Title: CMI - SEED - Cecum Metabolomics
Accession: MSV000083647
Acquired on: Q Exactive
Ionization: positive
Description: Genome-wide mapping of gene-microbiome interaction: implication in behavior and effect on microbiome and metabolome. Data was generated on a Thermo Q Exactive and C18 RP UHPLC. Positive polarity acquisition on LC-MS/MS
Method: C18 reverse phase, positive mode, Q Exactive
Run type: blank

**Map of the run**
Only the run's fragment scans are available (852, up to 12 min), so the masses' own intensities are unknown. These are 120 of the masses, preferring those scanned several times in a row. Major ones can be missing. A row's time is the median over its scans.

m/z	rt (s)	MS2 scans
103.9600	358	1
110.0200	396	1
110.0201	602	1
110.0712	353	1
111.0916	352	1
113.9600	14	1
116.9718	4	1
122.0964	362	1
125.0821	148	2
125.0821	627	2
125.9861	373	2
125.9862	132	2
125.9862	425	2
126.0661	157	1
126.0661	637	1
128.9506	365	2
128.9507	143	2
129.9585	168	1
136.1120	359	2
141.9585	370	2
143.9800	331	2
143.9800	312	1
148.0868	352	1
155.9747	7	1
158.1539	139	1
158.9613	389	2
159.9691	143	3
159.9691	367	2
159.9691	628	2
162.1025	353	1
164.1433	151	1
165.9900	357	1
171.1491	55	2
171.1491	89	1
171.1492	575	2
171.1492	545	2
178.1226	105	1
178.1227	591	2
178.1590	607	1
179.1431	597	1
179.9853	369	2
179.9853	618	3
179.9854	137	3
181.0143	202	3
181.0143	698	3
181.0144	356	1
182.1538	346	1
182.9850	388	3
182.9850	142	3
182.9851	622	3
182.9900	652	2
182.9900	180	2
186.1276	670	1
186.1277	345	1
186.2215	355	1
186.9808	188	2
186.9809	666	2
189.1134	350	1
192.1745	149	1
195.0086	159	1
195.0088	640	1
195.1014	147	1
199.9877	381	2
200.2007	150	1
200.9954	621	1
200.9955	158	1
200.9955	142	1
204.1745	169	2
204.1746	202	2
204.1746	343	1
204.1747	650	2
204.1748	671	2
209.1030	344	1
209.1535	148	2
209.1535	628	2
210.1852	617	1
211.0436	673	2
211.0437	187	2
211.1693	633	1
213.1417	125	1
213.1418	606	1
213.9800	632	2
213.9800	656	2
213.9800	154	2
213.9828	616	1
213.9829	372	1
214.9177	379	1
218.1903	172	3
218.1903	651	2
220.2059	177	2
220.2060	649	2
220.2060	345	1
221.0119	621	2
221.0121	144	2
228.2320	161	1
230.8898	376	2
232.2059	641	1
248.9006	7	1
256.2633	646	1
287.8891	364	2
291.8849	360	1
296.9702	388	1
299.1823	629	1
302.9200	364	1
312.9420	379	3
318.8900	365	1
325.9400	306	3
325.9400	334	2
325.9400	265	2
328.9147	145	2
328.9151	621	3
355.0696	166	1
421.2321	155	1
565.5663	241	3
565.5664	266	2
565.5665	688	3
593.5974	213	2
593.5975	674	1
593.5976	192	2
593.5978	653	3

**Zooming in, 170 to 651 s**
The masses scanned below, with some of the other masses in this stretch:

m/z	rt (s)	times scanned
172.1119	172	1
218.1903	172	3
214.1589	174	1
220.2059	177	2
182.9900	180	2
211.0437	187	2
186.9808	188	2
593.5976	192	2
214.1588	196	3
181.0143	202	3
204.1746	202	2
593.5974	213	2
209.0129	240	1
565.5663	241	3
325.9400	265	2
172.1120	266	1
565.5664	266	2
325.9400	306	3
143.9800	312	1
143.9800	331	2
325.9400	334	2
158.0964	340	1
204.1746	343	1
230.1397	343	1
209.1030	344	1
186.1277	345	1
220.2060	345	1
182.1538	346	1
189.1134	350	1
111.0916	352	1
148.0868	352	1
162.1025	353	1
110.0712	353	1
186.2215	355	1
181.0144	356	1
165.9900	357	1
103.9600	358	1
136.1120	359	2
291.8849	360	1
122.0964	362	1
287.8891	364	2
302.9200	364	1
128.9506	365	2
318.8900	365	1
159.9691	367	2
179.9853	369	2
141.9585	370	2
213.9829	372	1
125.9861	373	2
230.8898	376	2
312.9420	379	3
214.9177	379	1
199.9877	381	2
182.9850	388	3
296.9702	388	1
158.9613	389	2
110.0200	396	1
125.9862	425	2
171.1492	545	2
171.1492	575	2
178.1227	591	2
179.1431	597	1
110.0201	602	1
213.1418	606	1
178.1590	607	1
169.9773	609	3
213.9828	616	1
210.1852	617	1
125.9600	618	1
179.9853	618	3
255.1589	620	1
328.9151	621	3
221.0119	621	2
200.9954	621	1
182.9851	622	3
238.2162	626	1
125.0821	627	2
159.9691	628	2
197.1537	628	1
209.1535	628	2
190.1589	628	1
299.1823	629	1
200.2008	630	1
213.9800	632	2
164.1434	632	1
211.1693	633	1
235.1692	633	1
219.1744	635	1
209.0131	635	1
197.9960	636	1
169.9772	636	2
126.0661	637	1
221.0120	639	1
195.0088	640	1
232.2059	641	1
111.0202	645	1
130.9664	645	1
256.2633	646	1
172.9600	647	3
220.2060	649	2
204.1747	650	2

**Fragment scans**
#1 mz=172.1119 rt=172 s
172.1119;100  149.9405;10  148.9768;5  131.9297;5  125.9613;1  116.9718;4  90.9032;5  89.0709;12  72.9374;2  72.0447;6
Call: Unknown.

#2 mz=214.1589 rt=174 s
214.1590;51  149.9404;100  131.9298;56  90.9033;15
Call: Reads as inorganic or metal-containing ion.

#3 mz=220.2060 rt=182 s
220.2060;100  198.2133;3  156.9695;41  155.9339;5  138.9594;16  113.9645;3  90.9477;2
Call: Reads as inorganic or metal-containing ion.

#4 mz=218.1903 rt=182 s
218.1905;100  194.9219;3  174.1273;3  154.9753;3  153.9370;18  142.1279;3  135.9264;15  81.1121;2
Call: Ion formula probably C15H24N+. This scan alone may not settle the call.

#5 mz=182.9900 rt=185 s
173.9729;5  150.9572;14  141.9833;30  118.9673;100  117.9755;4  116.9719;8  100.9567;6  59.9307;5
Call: Reads as inorganic or metal-containing ion.

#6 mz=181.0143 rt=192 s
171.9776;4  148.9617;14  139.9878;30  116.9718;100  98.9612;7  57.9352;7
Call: Reads as inorganic or metal-containing ion.

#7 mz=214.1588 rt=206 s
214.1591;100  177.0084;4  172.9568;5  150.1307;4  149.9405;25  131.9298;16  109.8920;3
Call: Reads as inorganic or metal-containing ion.

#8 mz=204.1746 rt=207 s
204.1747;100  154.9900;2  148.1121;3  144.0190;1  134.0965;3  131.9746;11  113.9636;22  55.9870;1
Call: Losses from the precursor: C4H8 to 148.1121.

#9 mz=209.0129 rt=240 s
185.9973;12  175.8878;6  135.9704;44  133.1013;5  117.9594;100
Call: Reads as inorganic or metal-containing ion.

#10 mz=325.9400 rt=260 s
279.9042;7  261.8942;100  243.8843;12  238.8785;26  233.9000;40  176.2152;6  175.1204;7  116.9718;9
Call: Reads as inorganic or metal-containing ion.

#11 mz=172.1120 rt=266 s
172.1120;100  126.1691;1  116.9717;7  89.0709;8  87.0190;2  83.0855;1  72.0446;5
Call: Unknown.

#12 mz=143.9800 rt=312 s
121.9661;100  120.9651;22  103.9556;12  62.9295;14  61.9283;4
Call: Reads as inorganic or metal-containing ion.

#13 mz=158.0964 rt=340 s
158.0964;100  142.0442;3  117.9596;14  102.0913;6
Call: Ion formula probably C11H12N+.

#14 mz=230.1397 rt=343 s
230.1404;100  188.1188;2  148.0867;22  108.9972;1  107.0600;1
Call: Likely formula C12H15N5 ([M+H]+, ion C12H16N5+).
Assigned peaks: 107.0600 C6H7N2+; 148.0867 C8H10N3+ (loss of C4H6N2); 188.1188 C11H14N3+ (loss of CH2N2); 230.1404 precursor

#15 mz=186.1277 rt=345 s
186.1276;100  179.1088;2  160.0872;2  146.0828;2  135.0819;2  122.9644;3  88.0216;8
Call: Reads as inorganic or metal-containing ion. This scan alone may not settle the call.

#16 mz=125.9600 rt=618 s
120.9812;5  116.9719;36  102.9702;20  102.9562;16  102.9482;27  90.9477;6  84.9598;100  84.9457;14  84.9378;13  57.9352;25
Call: Reads as inorganic or metal-containing ion.

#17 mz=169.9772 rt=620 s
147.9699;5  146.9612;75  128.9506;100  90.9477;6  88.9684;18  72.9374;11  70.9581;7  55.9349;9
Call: Reads as inorganic or metal-containing ion.

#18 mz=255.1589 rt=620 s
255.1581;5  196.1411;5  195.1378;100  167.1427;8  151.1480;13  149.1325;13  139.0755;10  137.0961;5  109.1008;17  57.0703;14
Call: Likely formula C14H22O4 ([M+H]+, ion C14H23O4+).
Assigned peaks: 57.0703 C4H9+; 109.1008 C8H13+; 137.0961 C9H13O+; 139.0755 C8H11O2+; 149.1325 C11H17+; 151.1480 C11H19+; 167.1427 C11H19O+ (loss of C3H4O3); 195.1378 C12H19O2+ (loss of C2H4O2); 255.1581 precursor

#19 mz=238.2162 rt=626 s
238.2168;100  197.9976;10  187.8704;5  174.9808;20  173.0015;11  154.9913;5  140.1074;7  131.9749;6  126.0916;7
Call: No annotation.

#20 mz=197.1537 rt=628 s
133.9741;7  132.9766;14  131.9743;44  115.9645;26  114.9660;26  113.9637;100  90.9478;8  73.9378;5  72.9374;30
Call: Reads as inorganic or metal-containing ion.

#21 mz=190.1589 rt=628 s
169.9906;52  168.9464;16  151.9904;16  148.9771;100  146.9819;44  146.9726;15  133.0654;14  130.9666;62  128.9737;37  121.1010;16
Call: Ion formula C13H20N+; adduct and structure open. This scan alone may not settle the call. Some main peaks are unassigned, so the spectrum may be mixed.

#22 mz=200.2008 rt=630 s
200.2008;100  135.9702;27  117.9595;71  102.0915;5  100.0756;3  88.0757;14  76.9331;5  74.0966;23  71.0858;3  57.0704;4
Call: Likely formula C12H25NO ([M+H]+, ion C12H26NO+).

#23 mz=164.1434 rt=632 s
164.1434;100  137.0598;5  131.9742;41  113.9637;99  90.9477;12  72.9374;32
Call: Reads as inorganic or metal-containing ion.

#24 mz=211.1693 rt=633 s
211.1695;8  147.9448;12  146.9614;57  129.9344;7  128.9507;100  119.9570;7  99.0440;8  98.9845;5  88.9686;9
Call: Ion formula C13H23O2+; adduct and structure open. This scan alone may not settle the call. Some main peaks are unassigned, so the spectrum may be mixed.

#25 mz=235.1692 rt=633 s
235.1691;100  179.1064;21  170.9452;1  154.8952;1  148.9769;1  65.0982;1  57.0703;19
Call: [M+H]+ of C15H22O2; best candidate, uncertain: 3,5-Ditert-butyl-4-hydroxybenzaldehyde, CC(C)(C)c1cc(C=O)cc(C(C)(C)C)c1O.
Assigned peaks: 57.0703 C4H9+; 179.1064 C11H15O2+ (loss of C4H8); 235.1691 precursor
Ranked candidates for C15H22O2 [M+H]+: 3,5-Ditert-butyl-4-hydroxybenzaldehyde, CC(C)(C)c1cc(C=O)cc(C(C)(C)C)c1O: 0.61; 3,5-Di-tert-butylsalicylaldehyde, CC(C)(C)c1cc(C=O)c(O)c(C(C)(C)C)c1: 0.07; 6-tert-butyl-2,2-dimethyl-3,4-dihydrochromen-7-ol, CC1(C)CCc2cc(C(C)(C)C)c(O)cc2O1: 0.03; other: 0.29

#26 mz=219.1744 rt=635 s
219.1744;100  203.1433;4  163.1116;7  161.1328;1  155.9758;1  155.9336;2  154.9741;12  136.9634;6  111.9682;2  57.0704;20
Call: Likely formula C15H22O ([M+H]+, ion C15H23O+).
Assigned peaks: 57.0704 C4H9+; 161.1328 C12H17+ (loss of C3H6O); 163.1116 C11H15O+ (loss of C4H8); 203.1433 C14H19O+ (loss of CH4); 219.1744 precursor
Ranked candidates for C15H22O [M+H]+: 3,5-Di-tert-butylbenzaldehyde, CC(C)(C)c1cc(C=O)cc(C(C)(C)C)c1: 0.22; C=C1C=C(C(C)(C)C)C(=O)C(C(C)(C)C)=C1: 0.10; other: 0.68

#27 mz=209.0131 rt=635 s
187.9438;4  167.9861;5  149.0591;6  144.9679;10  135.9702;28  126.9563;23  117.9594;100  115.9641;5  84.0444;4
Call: Reads as inorganic or metal-containing ion.

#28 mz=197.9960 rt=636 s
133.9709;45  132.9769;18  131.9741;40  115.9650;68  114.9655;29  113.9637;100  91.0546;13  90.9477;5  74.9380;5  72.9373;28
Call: Reads as inorganic or metal-containing ion.

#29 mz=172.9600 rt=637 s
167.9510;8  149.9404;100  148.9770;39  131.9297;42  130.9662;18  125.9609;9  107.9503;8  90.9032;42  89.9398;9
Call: Reads as inorganic or metal-containing ion.

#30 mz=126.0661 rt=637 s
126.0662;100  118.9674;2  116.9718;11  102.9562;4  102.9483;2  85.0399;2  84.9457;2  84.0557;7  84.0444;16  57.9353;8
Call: Likely formula C5H7N3O ([M+H]+, ion C5H8N3O+).

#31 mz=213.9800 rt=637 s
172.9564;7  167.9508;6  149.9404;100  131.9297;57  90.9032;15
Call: Reads as inorganic or metal-containing ion.

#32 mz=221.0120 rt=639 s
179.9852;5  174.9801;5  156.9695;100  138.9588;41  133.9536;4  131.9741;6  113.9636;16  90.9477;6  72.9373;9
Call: Reads as inorganic or metal-containing ion.

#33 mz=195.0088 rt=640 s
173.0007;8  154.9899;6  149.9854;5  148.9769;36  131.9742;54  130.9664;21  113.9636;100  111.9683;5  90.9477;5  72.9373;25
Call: Reads as inorganic or metal-containing ion.

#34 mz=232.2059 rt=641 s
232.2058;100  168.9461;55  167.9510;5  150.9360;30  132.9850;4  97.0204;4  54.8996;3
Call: Ion formula C16H26N+; adduct and structure open. This scan alone may not settle the call.

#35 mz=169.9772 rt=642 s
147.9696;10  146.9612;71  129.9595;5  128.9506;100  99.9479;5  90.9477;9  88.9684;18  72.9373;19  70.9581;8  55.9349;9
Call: Reads as inorganic or metal-containing ion.

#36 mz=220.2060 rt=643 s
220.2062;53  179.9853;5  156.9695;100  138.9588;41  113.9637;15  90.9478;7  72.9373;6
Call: Reads as inorganic or metal-containing ion.

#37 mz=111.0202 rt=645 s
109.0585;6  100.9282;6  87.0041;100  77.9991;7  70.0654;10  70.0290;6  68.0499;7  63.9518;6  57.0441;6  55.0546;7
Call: No confident match or formula.

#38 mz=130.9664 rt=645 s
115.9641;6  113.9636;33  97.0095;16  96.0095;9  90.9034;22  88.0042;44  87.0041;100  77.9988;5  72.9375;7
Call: Reads as inorganic or metal-containing ion.

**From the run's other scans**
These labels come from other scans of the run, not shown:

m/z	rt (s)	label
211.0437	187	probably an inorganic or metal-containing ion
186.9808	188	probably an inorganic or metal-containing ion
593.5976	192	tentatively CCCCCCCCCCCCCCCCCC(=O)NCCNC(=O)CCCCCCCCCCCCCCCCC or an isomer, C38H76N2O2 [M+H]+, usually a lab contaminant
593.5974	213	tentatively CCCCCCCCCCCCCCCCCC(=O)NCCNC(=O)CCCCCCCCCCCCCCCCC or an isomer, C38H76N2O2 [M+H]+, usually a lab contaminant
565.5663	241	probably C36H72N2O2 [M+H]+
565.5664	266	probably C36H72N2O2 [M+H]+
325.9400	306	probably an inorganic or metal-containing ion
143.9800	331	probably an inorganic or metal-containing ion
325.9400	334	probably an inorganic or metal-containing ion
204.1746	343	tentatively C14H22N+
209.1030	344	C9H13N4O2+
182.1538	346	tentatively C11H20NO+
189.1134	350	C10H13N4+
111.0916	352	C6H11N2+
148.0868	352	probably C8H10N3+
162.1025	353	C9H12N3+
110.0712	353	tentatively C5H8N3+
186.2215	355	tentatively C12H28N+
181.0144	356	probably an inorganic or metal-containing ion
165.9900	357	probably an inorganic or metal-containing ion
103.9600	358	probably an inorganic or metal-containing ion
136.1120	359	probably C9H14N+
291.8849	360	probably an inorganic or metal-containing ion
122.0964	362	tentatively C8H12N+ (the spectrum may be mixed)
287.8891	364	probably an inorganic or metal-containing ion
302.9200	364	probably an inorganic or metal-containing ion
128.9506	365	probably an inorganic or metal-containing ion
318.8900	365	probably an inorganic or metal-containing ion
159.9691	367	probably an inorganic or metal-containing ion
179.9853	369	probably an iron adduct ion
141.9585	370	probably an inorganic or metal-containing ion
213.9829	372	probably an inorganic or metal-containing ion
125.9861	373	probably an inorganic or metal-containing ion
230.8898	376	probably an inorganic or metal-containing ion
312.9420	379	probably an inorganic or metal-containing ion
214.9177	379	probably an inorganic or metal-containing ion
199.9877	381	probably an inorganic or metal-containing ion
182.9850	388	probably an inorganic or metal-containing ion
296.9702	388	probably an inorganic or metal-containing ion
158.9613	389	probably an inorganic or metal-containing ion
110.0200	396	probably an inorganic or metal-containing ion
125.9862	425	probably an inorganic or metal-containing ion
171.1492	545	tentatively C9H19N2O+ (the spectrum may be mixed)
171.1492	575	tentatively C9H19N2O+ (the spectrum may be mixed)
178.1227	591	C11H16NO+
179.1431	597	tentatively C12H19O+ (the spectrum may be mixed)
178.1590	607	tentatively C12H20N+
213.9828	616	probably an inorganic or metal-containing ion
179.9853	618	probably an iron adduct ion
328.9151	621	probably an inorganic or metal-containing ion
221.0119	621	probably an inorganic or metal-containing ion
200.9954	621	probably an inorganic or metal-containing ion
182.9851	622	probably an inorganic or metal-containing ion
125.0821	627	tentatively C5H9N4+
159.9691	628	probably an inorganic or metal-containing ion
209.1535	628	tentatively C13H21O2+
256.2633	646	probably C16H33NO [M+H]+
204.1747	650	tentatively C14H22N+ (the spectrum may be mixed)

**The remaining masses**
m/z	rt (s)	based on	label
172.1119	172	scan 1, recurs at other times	not assigned (perhaps background, or a peak's tail)
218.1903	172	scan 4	tentatively C15H24N+
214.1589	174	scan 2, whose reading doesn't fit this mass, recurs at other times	not assigned (perhaps background, or a peak's tail)
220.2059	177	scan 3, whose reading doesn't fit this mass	not assigned
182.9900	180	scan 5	probably an inorganic or metal-containing ion
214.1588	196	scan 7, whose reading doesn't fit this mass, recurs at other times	not assigned (perhaps background, or a peak's tail)
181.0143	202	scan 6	probably an inorganic or metal-containing ion
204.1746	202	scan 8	not assigned
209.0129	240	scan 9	probably an inorganic or metal-containing ion
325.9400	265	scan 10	probably an inorganic or metal-containing ion
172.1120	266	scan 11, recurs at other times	not assigned (perhaps background, or a peak's tail)
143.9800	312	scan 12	probably an inorganic or metal-containing ion
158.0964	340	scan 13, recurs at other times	tentatively C11H12N+ (perhaps background, or a peak's tail)
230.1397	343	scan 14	probably C12H15N5 [M+H]+
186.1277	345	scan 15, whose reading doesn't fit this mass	not assigned
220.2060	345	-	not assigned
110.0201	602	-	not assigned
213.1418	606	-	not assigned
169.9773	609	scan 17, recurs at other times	probably an inorganic or metal-containing ion (perhaps background, or a peak's tail)
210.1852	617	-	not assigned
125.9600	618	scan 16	probably an inorganic or metal-containing ion
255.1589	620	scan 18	probably C14H22O4 [M+H]+
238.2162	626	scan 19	not assigned
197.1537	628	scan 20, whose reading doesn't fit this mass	not assigned
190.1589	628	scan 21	probably C13H20N+ (the spectrum may be mixed)
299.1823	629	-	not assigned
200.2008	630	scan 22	probably C12H25NO [M+H]+
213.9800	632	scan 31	probably an inorganic or metal-containing ion
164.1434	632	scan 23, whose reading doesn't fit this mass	not assigned
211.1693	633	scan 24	probably C13H23O2+ (the spectrum may be mixed)
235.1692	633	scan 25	tentatively 3,5-Ditert-butyl-4-hydroxybenzaldehyde, C15H22O2 [M+H]+, usually a lab contaminant
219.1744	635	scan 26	probably C15H22O [M+H]+
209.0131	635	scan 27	probably an inorganic or metal-containing ion
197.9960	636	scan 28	probably an inorganic or metal-containing ion
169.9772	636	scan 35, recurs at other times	probably an inorganic or metal-containing ion (perhaps background, or a peak's tail)
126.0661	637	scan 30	probably C5H7N3O [M+H]+
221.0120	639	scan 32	probably an inorganic or metal-containing ion
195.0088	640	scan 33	probably an inorganic or metal-containing ion
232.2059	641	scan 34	probably C16H26N+
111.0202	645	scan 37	not assigned
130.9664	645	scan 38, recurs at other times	probably an inorganic or metal-containing ion (perhaps background, or a peak's tail)
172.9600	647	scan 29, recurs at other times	probably an inorganic or metal-containing ion (perhaps background, or a peak's tail)
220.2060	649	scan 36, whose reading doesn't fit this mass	not assigned